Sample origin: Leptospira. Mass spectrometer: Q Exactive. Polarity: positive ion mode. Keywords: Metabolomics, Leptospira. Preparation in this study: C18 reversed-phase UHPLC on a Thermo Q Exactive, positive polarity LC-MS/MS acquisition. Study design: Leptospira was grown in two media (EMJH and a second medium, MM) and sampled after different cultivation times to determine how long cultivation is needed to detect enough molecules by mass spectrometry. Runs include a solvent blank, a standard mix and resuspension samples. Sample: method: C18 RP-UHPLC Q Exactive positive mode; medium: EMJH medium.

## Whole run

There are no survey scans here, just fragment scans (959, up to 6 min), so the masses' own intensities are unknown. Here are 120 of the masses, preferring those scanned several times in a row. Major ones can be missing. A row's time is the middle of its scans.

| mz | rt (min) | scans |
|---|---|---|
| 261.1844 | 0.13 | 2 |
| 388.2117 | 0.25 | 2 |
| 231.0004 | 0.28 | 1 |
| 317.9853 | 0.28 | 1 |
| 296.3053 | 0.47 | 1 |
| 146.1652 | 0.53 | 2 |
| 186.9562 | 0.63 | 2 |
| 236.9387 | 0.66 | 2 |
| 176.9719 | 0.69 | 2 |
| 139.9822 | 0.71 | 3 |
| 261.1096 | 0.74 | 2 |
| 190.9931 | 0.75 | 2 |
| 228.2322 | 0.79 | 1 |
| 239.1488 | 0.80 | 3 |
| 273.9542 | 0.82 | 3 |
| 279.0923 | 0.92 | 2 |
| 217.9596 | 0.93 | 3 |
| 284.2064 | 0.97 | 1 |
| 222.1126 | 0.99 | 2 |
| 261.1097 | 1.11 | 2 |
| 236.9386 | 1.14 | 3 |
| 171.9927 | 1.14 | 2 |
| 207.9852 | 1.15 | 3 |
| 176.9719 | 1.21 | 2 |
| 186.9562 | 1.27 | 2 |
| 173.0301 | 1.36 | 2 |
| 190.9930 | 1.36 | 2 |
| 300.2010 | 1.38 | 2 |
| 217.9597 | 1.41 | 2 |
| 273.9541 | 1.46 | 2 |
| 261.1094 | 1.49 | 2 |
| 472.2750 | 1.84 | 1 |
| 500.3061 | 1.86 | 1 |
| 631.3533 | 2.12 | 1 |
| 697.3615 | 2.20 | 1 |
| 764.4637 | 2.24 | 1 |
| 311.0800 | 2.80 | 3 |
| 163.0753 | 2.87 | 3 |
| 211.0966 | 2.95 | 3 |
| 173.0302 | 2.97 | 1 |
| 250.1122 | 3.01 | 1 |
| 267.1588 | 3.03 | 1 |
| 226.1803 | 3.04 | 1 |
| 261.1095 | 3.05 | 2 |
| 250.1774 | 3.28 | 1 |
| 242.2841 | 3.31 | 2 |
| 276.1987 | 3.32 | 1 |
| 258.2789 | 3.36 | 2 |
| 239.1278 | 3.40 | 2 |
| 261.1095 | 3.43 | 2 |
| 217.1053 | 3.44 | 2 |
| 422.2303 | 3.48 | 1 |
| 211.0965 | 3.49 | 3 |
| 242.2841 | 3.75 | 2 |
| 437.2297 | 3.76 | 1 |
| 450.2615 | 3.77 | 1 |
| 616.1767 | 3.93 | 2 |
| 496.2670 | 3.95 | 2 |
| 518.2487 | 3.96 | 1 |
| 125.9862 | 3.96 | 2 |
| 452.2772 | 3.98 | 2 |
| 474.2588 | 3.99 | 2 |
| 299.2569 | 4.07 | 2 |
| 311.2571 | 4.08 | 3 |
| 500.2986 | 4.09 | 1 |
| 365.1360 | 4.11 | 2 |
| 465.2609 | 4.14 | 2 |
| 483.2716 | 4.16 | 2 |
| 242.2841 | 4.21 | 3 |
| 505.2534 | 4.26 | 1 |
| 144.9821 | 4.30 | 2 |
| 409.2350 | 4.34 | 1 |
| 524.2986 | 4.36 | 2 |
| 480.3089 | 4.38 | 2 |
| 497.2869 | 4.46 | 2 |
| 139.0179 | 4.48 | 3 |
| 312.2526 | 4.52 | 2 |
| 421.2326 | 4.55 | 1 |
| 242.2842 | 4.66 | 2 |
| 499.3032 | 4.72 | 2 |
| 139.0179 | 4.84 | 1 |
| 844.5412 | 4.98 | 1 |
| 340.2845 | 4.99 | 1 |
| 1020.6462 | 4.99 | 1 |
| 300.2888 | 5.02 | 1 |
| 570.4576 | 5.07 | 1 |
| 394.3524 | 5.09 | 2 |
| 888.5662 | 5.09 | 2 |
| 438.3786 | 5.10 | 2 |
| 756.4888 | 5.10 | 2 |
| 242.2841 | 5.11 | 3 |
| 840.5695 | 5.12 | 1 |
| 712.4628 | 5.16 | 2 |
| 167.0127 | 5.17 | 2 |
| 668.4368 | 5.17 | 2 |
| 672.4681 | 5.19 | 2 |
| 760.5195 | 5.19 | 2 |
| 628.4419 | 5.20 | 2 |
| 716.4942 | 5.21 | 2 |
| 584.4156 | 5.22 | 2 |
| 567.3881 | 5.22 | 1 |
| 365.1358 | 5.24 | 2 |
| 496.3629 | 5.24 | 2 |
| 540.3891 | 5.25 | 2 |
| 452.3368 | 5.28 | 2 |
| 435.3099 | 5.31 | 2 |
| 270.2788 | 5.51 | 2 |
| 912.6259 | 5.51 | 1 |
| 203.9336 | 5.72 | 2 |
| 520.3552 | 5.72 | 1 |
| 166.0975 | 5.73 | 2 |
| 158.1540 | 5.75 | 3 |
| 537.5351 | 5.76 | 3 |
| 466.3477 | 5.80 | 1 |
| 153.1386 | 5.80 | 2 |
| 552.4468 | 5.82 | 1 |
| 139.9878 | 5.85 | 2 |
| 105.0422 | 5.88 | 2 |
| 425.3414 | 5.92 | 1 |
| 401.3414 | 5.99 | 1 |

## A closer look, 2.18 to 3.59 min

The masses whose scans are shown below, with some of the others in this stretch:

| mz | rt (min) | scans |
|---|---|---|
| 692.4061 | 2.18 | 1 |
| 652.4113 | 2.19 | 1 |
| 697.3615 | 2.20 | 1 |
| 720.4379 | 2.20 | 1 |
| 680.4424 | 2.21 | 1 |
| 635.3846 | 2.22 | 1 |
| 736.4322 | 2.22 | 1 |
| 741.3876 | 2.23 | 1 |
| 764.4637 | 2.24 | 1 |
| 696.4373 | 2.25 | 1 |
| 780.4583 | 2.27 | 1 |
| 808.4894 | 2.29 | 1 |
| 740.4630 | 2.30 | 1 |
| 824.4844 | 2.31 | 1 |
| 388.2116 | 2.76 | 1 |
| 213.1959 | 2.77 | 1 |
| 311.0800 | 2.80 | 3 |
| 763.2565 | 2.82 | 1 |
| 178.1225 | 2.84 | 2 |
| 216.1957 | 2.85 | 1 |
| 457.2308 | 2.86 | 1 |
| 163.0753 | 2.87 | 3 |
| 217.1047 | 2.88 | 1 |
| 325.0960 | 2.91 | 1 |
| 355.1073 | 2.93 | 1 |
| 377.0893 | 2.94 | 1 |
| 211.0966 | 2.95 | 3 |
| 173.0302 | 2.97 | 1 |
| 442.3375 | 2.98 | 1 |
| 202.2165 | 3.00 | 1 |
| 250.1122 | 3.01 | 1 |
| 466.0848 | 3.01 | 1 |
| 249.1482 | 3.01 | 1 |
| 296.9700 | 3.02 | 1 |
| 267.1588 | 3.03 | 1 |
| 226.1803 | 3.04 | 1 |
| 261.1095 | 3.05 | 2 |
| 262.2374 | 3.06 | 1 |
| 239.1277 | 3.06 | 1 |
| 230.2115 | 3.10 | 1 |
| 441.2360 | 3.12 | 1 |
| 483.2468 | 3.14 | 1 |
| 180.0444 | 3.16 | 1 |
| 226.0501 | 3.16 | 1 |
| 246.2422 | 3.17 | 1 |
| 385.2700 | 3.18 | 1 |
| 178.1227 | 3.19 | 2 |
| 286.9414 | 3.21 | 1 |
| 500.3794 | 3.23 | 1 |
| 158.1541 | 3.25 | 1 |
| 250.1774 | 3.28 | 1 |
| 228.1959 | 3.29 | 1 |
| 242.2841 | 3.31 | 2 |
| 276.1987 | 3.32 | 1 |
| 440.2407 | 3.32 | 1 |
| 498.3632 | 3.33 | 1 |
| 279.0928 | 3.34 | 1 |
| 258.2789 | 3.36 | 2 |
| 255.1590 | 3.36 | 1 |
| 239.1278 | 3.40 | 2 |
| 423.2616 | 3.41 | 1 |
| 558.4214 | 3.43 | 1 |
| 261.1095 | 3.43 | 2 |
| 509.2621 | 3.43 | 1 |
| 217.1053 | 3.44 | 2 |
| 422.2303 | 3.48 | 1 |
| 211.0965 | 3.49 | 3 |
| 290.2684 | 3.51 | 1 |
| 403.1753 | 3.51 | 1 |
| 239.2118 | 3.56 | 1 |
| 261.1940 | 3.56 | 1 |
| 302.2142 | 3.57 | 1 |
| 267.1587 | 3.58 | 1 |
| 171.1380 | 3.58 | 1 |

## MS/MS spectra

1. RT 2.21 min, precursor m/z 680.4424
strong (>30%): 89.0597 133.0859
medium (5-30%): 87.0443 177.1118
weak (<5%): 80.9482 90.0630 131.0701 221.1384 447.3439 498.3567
Ion C30H66NO15+, likely [M+NH4]+ of C30H62O15; structure open.
Chance of each structure for C30H62O15 [M+NH4]+:
- CCOCCOCCOCCOCCOCCOCCOCCOCCOCCOCCOCCOCCOCCOCCO: 0.43
- OCCOCCOCCOCCOCCOCCOCCCCOCCOCCOCCOCCOCCOCCOCCO: 0.17
- none of these: 0.40
Peaks:
- 87.0443 C4H7O2+
- 89.0597 C4H9O2+
- 133.0859 C6H13O3+
- 177.1118 C8H17O4+

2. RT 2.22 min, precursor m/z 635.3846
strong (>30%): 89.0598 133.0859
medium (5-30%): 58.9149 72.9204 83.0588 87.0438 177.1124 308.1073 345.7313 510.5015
Likely HO-PEG14-OH, OCCOCCOCCOCCOCCOCCOCCOCCOCCOCCOCCOCCOCCOCCO (C28H58O15, [M+H]+).
Chance of each structure for C28H58O15 [M+H]+:
- HO-PEG14-OH, OCCOCCOCCOCCOCCOCCOCCOCCOCCOCCOCCOCCOCCOCCO: 0.81
- none of these: 0.19
Peaks:
- 87.0438 C4H7O2+
- 89.0598 C4H9O2+ (piece *CCOCCO)
- 133.0859 C6H13O3+ (piece *CCOCCOCCO)
- 177.1124 C8H17O4+ (piece *CCOCCOCCOCCO)

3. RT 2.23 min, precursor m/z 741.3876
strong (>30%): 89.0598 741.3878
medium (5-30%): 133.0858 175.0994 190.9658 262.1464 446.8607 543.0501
Ion C32H62NaO17+, likely [M+Na]+ of C32H62O17; structure open. This ion alone may not settle the call.
Peaks:
- 89.0598 C4H9O2+
- 133.0858 C6H13O3+
- 741.3878 C32H62NaO17+ precursor

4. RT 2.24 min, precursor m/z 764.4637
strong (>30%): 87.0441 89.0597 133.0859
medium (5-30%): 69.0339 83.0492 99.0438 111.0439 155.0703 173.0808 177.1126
Fragments with one fitting formula: 173.0808 C8H13O4+, 155.0703 C8H11O3+, 133.0859 C6H13O3+, 111.0439 C6H7O2+, 99.0438 C5H7O2+, 89.0597 C4H9O2+, 87.0441 C4H7O2+, 83.0492 C5H7O+, 69.0339 C4H5O+.

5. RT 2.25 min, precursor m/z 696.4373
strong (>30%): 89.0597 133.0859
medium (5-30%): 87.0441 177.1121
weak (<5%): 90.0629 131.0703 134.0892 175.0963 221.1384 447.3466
Likely HO-PEG15-OH, OCCOCCOCCOCCOCCOCCOCCOCCOCCOCCOCCOCCOCCOCCOCCO (C30H62O16, [M+NH4]+).
Chance of each structure for C30H62O16 [M+NH4]+:
- HO-PEG15-OH, OCCOCCOCCOCCOCCOCCOCCOCCOCCOCCOCCOCCOCCOCCOCCO: 0.89
- none of these: 0.11
Peaks:
- 87.0441 C4H7O2+
- 89.0597 C4H9O2+ (piece *CCOCCO)
- 131.0703 C6H11O3+
- 133.0859 C6H13O3+ (piece *CCOCCOCCO)
- 177.1121 C8H17O4+ (piece *CCOCCOCCOCCO)

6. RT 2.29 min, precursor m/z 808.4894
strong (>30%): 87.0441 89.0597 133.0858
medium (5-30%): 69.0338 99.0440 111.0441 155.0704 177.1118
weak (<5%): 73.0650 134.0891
Fragments with one fitting formula: 155.0704 C8H11O3+, 133.0858 C6H13O3+, 111.0441 C6H7O2+, 99.0440 C5H7O2+, 89.0597 C4H9O2+, 87.0441 C4H7O2+, 69.0338 C4H5O+.

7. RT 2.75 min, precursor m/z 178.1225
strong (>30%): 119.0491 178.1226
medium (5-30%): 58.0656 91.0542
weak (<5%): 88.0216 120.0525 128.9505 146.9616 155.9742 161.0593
Ion formula C11H16NO+; adduct and structure open.
Chance of each structure for C11H16NO [M]+:
- (3-formylphenyl)methyl-trimethylazanium, C[N+](C)(C)Cc1cccc(C=O)c1: 0.34
- (2-formylphenyl)methyl-trimethylazanium, C[N+](C)(C)Cc1ccccc1C=O: 0.27
- trimethyl(phenacyl)azanium, C[N+](C)(C)CC(=O)c1ccccc1: 0.16
- (4-formylphenyl)methyl-trimethylazanium, C[N+](C)(C)Cc1ccc(C=O)cc1: 0.04
- none of these: 0.19
Peaks:
- 58.0656 C3H8N+
- 91.0542 C7H7+
- 119.0491 C8H7O+
- 178.1226 C11H16NO+ precursor

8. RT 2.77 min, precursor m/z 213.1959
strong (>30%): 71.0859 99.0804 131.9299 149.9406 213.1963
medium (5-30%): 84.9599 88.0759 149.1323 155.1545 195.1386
Fragments with one fitting formula: 155.1545 C9H19N2+, 99.0804 C6H11O+, 88.0759 C4H10NO+, 71.0859 C5H11+.

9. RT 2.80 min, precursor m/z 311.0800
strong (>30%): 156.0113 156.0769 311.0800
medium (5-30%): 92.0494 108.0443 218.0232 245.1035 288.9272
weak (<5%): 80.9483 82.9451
[M+H]+, C12H14N4O4S, COc1cc(NS(=O)(=O)c2ccc(N)cc2)nc(OC)n1, Sulfadimethoxine [level 2] Alternative with the same formula: Sulfadoxine (COc1ncnc(NS(=O)(=O)c2ccc(N)cc2)c1OC).
Peaks:
- 92.0494 C6H6N+
- 108.0443 C6H6NO+
- 156.0113 C6H6NO2S+
- 156.0769 C6H10N3O2+
- 218.0232 C6H8N3O4S+
- 245.1035 C12H13N4O2+
- 311.0800 C12H15N4O4S+ precursor

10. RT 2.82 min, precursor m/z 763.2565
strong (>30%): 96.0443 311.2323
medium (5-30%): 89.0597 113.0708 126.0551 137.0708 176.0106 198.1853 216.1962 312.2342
Fragments with one fitting formula: 137.0708 C7H9N2O+, 126.0551 C6H8NO2+, 113.0708 C5H9N2O+, 96.0443 C5H6NO+, 89.0597 C4H9O2+.

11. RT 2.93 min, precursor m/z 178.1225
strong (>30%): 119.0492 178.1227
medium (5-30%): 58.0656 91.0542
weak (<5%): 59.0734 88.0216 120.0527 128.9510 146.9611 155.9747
Ion formula C11H16NO+; adduct and structure open.
Chance of each structure for C11H16NO [M]+:
- (3-formylphenyl)methyl-trimethylazanium, C[N+](C)(C)Cc1cccc(C=O)c1: 0.34
- (2-formylphenyl)methyl-trimethylazanium, C[N+](C)(C)Cc1ccccc1C=O: 0.27
- trimethyl(phenacyl)azanium, C[N+](C)(C)CC(=O)c1ccccc1: 0.16
- (4-formylphenyl)methyl-trimethylazanium, C[N+](C)(C)Cc1ccc(C=O)cc1: 0.04
- none of these: 0.19
Peaks:
- 58.0656 C3H8N+
- 91.0542 C7H7+
- 119.0492 C8H7O+
- 178.1227 C11H16NO+ precursor

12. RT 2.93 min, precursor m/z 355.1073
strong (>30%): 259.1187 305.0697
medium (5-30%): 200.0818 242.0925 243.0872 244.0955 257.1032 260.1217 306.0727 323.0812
Ion C14H19N4O5S+, likely [M+H]+ of C14H18N4O5S; structure open.
Peaks:
- 200.0818 C11H10N3O+
- 242.0925 C13H12N3O2+
- 243.0872 C12H11N4O2+
- 244.0955 C12H12N4O2+•
- 257.1032 C13H13N4O2+
- 259.1187 C13H15N4O2+
- 305.0697 C13H13N4O3S+
- 323.0812 C13H15N4O4S+

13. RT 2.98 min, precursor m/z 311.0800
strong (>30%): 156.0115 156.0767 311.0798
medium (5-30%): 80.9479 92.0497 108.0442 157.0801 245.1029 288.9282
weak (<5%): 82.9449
Formula C12H14N4O4S, ion [M+H]+. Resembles Sulfadimethoxine (COc1cc(NS(=O)(=O)c2ccc(N)cc2)nc(OC)n1) but not peak for peak; possibly an isomer. Ambiguous: Sulfadoxine (COc1ncnc(NS(=O)(=O)c2ccc(N)cc2)c1OC) fits too.
Peaks:
- 92.0497 C6H6N+
- 108.0442 C6H6NO+
- 156.0115 C6H6NO2S+
- 156.0767 C6H10N3O2+
- 245.1029 C12H13N4O2+
- 311.0798 C12H15N4O4S+ precursor

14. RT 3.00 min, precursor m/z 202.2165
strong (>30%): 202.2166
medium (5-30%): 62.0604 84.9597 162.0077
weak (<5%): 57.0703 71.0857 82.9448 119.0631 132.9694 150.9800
Ion C12H28NO+, likely [M+H]+ of C12H27NO; structure open.

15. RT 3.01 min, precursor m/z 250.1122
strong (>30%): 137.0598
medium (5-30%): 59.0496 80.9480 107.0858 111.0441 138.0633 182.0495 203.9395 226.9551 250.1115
Losses from the precursor: C5H8 to 182.0495. Fragments with one fitting formula: 107.0858 C8H11+, 59.0496 C3H7O+.

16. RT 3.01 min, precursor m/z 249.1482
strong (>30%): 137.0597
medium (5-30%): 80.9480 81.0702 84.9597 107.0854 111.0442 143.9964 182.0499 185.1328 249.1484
Ion formula C15H21O3+; adduct and structure open.
Peaks:
- 81.0702 C6H9+
- 107.0854 C8H11+
- 111.0442 C6H7O2+
- 137.0597 C8H9O2+
- 185.1328 C14H17+
- 249.1484 C15H21O3+ precursor

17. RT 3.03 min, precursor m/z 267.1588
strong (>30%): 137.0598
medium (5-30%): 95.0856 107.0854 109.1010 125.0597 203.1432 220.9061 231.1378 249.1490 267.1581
Ion formula C15H23O4+; adduct and structure open.
Peaks:
- 95.0856 C7H11+
- 107.0854 C8H11+
- 109.1010 C8H13+
- 125.0597 C7H9O2+
- 137.0598 C8H9O2+
- 203.1432 C14H19O+
- 231.1378 C15H19O2+
- 249.1490 C15H21O3+
- 267.1581 C15H23O4+ precursor

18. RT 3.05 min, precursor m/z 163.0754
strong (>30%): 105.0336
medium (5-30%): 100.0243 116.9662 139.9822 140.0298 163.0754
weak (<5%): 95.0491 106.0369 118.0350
Ion formula C10H11O2+; adduct and structure open. Possibly formed in the source.
Peaks:
- 105.0336 C7H5O+
- 163.0754 C10H11O2+ precursor

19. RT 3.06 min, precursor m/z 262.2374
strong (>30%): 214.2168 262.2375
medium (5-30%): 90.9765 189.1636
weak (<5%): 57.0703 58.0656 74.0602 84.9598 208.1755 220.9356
Ion formula C14H32NO3+; adduct and structure open.
Chance of each structure for C14H32NO3 [M]+:
- CCCCCCCCCC[N+](O)(CCO)CCO (in silico): 0.15
- none of these: 0.85
Peaks:
- 57.0703 C4H9+
- 58.0656 C3H8N+
- 74.0602 C3H8NO+
- 214.2168 C13H28NO+
- 262.2375 C14H32NO3+ precursor

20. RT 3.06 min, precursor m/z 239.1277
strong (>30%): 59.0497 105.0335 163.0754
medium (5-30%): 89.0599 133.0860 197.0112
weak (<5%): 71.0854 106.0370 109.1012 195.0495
Ion C13H19O4+, likely [M+H]+ of C13H18O4; structure open.
Chance of each structure for C13H18O4 [M+H]+:
- 2-[2-(2-methoxyethoxy)ethoxy]-1-phenylethanone, COCCOCCOCC(=O)c1ccccc1: 0.14
- 1-(2-hydroxypropoxy)propan-2-yl benzoate, CC(O)COCC(C)OC(=O)c1ccccc1: 0.09
- none of these: 0.77
Peaks:
- 59.0497 C3H7O+
- 89.0599 C4H9O2+
- 105.0335 C7H5O+
- 133.0860 C6H13O3+
- 163.0754 C10H11O2+

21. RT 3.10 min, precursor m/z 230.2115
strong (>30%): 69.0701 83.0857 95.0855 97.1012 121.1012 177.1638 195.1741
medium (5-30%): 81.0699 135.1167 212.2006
Ion formula C13H28NO2+; adduct and structure open.
Peaks:
- 69.0701 C5H9+
- 81.0699 C6H9+
- 83.0857 C6H11+
- 95.0855 C7H11+
- 97.1012 C7H13+
- 121.1012 C9H13+
- 135.1167 C10H15+
- 177.1638 C13H21+
- 195.1741 C13H23O+
- 212.2006 C13H26NO+

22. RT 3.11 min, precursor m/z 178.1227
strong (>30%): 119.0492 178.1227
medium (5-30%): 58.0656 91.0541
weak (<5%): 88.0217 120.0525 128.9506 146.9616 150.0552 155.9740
Ion formula C11H16NO+; adduct and structure open.
Chance of each structure for C11H16NO [M]+:
- (3-formylphenyl)methyl-trimethylazanium, C[N+](C)(C)Cc1cccc(C=O)c1: 0.34
- (2-formylphenyl)methyl-trimethylazanium, C[N+](C)(C)Cc1ccccc1C=O: 0.27
- trimethyl(phenacyl)azanium, C[N+](C)(C)CC(=O)c1ccccc1: 0.16
- (4-formylphenyl)methyl-trimethylazanium, C[N+](C)(C)Cc1ccc(C=O)cc1: 0.04
- none of these: 0.19
Peaks:
- 58.0656 C3H8N+
- 91.0541 C7H7+
- 119.0492 C8H7O+
- 178.1227 C11H16NO+ precursor

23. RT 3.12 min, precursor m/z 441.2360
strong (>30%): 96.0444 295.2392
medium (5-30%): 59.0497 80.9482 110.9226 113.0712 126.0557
Fragments with one fitting formula: 113.0712 C5H9N2O+, 96.0444 C5H6NO+, 59.0497 C3H7O+.

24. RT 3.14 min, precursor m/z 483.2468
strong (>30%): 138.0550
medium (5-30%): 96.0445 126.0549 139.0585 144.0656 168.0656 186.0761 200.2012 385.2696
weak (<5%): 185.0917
Losses from the precursor: H3PO4 to 385.2696. Fragments with one fitting formula: 168.0656 C8H10NO3+, 144.0656 C6H10NO3+, 138.0550 C7H8NO2+, 126.0549 C6H8NO2+, 96.0445 C5H6NO+. Ranked ion formulas (unconfirmed): C22H40KN2O7+ 0.11.

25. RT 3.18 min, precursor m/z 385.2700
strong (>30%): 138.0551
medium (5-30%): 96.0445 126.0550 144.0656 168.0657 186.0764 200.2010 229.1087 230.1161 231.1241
Fragments with one fitting formula: 168.0657 C8H10NO3+, 144.0656 C6H10NO3+, 138.0551 C7H8NO2+, 126.0550 C6H8NO2+, 96.0445 C5H6NO+.

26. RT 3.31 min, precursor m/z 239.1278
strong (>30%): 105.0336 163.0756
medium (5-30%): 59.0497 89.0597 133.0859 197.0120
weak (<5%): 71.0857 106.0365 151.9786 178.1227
Ion C13H19O4+, likely [M+H]+ of C13H18O4; structure open.
Chance of each structure for C13H18O4 [M+H]+:
- 2-[2-(2-methoxyethoxy)ethoxy]-1-phenylethanone, COCCOCCOCC(=O)c1ccccc1: 0.14
- 1-(2-hydroxypropoxy)propan-2-yl benzoate, CC(O)COCC(C)OC(=O)c1ccccc1: 0.09
- none of these: 0.77
Peaks:
- 59.0497 C3H7O+
- 89.0597 C4H9O2+
- 105.0336 C7H5O+
- 133.0859 C6H13O3+
- 163.0756 C10H11O2+

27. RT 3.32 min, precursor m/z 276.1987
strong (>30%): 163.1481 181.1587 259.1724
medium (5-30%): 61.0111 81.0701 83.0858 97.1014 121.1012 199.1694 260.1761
Losses from the precursor: NH3 to 259.1724. Ranked ion formulas (unconfirmed): C14H30NO2S+ 0.79. Top candidate: [M+H]+ of C14H29NO2S. Assuming C14H30NO2S+: fragments: 259.1724 C14H27O2S+, 199.1694 C12H23O2+, 181.1587 C12H21O+, 163.1481 C12H19+, 121.1012 C9H13+, 97.1014 C7H13+, 83.0858 C6H11+, 81.0701 C6H9+, 61.0111 C2H5S+.

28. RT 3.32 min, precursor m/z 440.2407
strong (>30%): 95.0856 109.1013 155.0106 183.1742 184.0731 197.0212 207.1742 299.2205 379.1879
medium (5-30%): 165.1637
Best ion formula, uncertain: C19H39NO8P+.
Peaks:
- 95.0856 C7H11+
- 109.1013 C8H13+
- 155.0106 C3H8O5P+
- 165.1637 C12H21+
- 183.1742 C12H23O+
- 184.0731 C5H15NO4P+
- 197.0212 C5H10O6P+
- 207.1742 C14H23O+
- 379.1879 C17H32O7P+

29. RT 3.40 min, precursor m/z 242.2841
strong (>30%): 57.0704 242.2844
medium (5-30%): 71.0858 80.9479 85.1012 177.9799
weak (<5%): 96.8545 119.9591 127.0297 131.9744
Ion formula C16H36N+; adduct and structure open.
Peaks:
- 57.0704 C4H9+
- 71.0858 C5H11+
- 85.1012 C6H13+
- 242.2844 C16H36N+ precursor

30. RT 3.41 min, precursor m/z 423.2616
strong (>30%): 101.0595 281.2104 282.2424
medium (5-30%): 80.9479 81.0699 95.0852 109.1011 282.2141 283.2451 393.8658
Losses from the precursor: C2H8NO4P to 282.2424. Fragments with one fitting formula: 109.1011 C8H13+, 101.0595 C5H9O2+, 95.0852 C7H11+, 81.0699 C6H9+.

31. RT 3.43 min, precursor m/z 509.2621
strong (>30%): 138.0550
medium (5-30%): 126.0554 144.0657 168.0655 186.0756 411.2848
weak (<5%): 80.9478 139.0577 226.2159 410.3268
Losses from the precursor: H3PO4 to 411.2848. Fragments with one fitting formula: 168.0655 C8H10NO3+, 144.0657 C6H10NO3+, 138.0550 C7H8NO2+, 126.0554 C6H8NO2+.

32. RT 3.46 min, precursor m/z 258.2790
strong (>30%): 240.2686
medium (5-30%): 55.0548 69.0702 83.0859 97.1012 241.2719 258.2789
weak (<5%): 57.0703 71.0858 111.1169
Ion C16H36NO+, likely [M+H]+ of C16H35NO; structure open.
Chance of each structure for C16H35NO [M+H]+:
- 1-aminohexadecan-2-ol, CCCCCCCCCCCCCCC(O)CN: 0.22
- CCCCCCCCCCCCC(O)CCCN (in silico): 0.03
- none of these: 0.75
Peaks:
- 55.0548 C4H7+
- 57.0703 C4H9+
- 69.0702 C5H9+
- 83.0859 C6H11+
- 97.1012 C7H13+
- 240.2686 C16H34N+
- 258.2789 C16H36NO+ precursor

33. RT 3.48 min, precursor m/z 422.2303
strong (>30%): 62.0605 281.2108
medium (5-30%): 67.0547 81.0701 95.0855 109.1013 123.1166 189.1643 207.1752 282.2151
LPE 14:2, C19H36NO7P, [M+H]+; lysophosphatidylethanolamine by its class-specific fragments.
Peaks:
- 62.0605 C2H8NO+
- 67.0547 C5H7+
- 81.0701 C6H9+
- 95.0855 C7H11+
- 109.1013 C8H13+
- 123.1166 C9H15+
- 189.1643 C14H21+
- 207.1752 C14H23O+
- 281.2108 C17H29O3+

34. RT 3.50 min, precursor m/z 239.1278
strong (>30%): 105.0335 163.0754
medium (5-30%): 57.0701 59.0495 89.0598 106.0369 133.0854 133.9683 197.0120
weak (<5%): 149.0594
Ion C13H19O4+, likely [M+H]+ of C13H18O4; structure open.
Chance of each structure for C13H18O4 [M+H]+:
- 2-[2-(2-methoxyethoxy)ethoxy]-1-phenylethanone, COCCOCCOCC(=O)c1ccccc1: 0.14
- 1-(2-hydroxypropoxy)propan-2-yl benzoate, CC(O)COCC(C)OC(=O)c1ccccc1: 0.09
- none of these: 0.77
Peaks:
- 57.0701 C4H9+
- 59.0495 C3H7O+
- 89.0598 C4H9O2+
- 105.0335 C7H5O+
- 133.0854 C6H13O3+
- 149.0594 C9H9O2+
- 163.0754 C10H11O2+

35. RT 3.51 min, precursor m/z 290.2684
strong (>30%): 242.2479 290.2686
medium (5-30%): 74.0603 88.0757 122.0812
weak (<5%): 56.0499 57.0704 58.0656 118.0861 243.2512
Ion formula C16H36NO3+; adduct and structure open. Class: Organonitrogen compounds.
Peaks:
- 56.0499 C3H6N+
- 57.0704 C4H9+
- 58.0656 C3H8N+
- 74.0603 C3H8NO+
- 88.0757 C4H10NO+
- 118.0861 C5H12NO2+
- 122.0812 C4H12NO3+
- 242.2479 C15H32NO+
- 290.2686 C16H36NO3+ precursor

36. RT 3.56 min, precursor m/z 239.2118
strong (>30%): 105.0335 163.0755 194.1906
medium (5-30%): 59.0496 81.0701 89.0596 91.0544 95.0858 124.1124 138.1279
Best ion formula, uncertain: C14H27N2O+.
Peaks:
- 59.0496 C3H7O+
- 81.0701 C6H9+
- 91.0544 C7H7+
- 95.0858 C7H11+
- 105.0335 C7H5O+
- 124.1124 C8H14N+
- 138.1279 C9H16N+
- 194.1906 C13H24N+

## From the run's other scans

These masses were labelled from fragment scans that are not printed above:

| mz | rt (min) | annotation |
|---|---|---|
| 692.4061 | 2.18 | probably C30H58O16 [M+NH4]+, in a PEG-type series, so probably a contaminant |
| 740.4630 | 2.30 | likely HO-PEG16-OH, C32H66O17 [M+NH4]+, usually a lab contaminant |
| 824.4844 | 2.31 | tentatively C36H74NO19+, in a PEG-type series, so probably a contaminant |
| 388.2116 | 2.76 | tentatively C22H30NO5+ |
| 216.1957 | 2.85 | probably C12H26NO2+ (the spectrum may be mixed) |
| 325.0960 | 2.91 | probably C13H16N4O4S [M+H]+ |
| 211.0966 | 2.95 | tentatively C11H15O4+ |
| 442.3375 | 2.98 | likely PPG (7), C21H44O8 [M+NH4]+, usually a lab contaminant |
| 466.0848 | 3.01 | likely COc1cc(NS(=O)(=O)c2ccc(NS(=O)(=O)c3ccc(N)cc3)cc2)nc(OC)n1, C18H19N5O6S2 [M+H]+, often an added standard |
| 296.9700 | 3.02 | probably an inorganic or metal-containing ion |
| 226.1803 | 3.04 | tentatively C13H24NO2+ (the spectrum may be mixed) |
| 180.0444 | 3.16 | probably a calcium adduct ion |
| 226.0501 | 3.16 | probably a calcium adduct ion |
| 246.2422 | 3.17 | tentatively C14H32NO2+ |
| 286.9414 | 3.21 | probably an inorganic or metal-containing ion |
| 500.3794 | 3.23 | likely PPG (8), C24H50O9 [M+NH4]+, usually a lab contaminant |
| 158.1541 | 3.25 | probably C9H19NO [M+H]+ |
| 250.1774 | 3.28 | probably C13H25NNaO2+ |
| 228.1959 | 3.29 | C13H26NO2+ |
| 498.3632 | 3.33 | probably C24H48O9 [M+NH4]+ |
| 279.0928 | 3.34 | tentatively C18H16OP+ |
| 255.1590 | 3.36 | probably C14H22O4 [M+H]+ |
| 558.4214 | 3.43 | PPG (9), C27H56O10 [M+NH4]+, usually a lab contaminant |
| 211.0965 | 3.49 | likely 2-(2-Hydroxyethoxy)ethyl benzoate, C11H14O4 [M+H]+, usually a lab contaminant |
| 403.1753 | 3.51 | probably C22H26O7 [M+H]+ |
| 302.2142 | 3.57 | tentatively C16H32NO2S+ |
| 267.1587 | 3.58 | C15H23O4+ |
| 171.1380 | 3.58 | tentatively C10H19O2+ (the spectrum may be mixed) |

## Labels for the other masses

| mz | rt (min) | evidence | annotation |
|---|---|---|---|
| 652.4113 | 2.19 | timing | probably [M+NH4]+ of the molecule that gives 635.3846 (likely HO-PEG14-OH), usually a lab contaminant |
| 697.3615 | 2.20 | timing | probably [M+Na]+ of the molecule that gives 692.4061 (C30H58O16), in a PEG-type series, so probably a contaminant |
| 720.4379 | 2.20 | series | likely a PEG-type polymer or detergent, in a series 44.026 Da apart in neutral mass |
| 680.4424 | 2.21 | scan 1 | probably C30H62O15 [M+NH4]+, in a PEG-type series, so probably a contaminant |
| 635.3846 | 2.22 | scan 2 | likely HO-PEG14-OH, C28H58O15 [M+H]+, usually a lab contaminant |
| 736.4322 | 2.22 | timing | probably [M+NH4]+ of the molecule that gives 741.3876 (C32H62O17) |
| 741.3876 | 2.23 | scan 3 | probably C32H62O17 [M+Na]+ |
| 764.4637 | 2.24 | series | likely a PEG-type polymer or detergent, in a series 44.026 Da apart in neutral mass |
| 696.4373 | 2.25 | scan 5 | likely HO-PEG15-OH, C30H62O16 [M+NH4]+, usually a lab contaminant |
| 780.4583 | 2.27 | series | likely a PEG-type polymer or detergent, in a series 44.026 Da apart in neutral mass |
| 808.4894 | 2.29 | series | likely a PEG-type polymer or detergent, in a series 44.026 Da apart in neutral mass |
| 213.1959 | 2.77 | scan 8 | unlabelled |
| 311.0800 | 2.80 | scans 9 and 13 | putatively Sulfadimethoxine or an isomer, C12H14N4O4S [M+H]+, often an added standard |
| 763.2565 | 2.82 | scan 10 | unlabelled |
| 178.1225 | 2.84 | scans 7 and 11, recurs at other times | C11H16NO+ (perhaps background, or a peak's tail) |
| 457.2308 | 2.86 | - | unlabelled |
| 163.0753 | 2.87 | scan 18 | C10H11O2+ |
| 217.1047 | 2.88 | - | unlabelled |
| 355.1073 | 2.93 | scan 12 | probably C14H18N4O5S [M+H]+ |
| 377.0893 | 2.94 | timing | probably [M+Na]+ of the molecule that gives 355.1073 (C14H18N4O5S) |
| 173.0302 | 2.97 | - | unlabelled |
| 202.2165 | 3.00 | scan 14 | probably C12H27NO [M+H]+ |
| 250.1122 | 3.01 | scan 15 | unlabelled |
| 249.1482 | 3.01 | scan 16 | C15H21O3+ |
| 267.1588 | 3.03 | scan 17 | C15H23O4+ |
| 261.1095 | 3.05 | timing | probably [M+Na]+ of the molecule that gives 239.1277 (C13H18O4) |
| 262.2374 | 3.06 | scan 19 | C14H32NO3+ |
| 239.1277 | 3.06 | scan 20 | probably C13H18O4 [M+H]+ |
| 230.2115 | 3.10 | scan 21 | C13H28NO2+ |
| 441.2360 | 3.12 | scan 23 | unlabelled |
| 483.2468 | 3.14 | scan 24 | unlabelled |
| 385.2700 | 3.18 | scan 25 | unlabelled |
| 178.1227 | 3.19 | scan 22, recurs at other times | C11H16NO+ (perhaps background, or a peak's tail) |
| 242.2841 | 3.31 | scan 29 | C16H36N+ |
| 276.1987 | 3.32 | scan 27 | unlabelled |
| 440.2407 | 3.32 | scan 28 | tentatively C19H39NO8P+ |
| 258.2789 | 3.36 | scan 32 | probably C16H35NO [M+H]+ |
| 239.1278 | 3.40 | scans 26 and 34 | probably C13H18O4 [M+H]+ |
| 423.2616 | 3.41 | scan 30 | unlabelled |
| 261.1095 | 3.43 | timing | probably [M+Na]+ of the molecule that gives 239.1278 (C13H18O4) |
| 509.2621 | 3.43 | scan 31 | unlabelled |
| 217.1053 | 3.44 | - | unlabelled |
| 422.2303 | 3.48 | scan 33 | LPE 14:2, C19H36NO7P [M+H]+ |
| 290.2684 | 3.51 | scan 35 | C16H36NO3+ |
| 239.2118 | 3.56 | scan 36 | tentatively C14H27N2O+ |
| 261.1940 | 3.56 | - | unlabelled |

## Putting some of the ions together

- At 2.18 min, 2 masses probably come from one molecule, C30H58O16, in a PEG-type series, so probably a contaminant: 692.4061 [M+NH4]+ and 697.3615 [M+Na]+.
- At 2.22 min, 2 masses probably come from one molecule, likely HO-PEG14-OH (C28H58O15), usually a lab contaminant: 635.3846 [M+H]+ and 652.4113 [M+NH4]+.
- At 2.23 min, 2 masses probably come from one molecule, C32H62O17: 741.3876 [M+Na]+ and 736.4322 [M+NH4]+.
- At 2.93 min, 2 masses probably come from one molecule, C14H18N4O5S: 355.1073 [M+H]+ and 377.0893 [M+Na]+.
- At 3.06 min, 2 masses probably come from one molecule, C13H18O4: 239.1277 [M+H]+ and 261.1095 [M+Na]+.
- At 3.40 min, 2 masses probably come from one molecule, C13H18O4: 239.1278 [M+H]+ and 261.1095 [M+Na]+.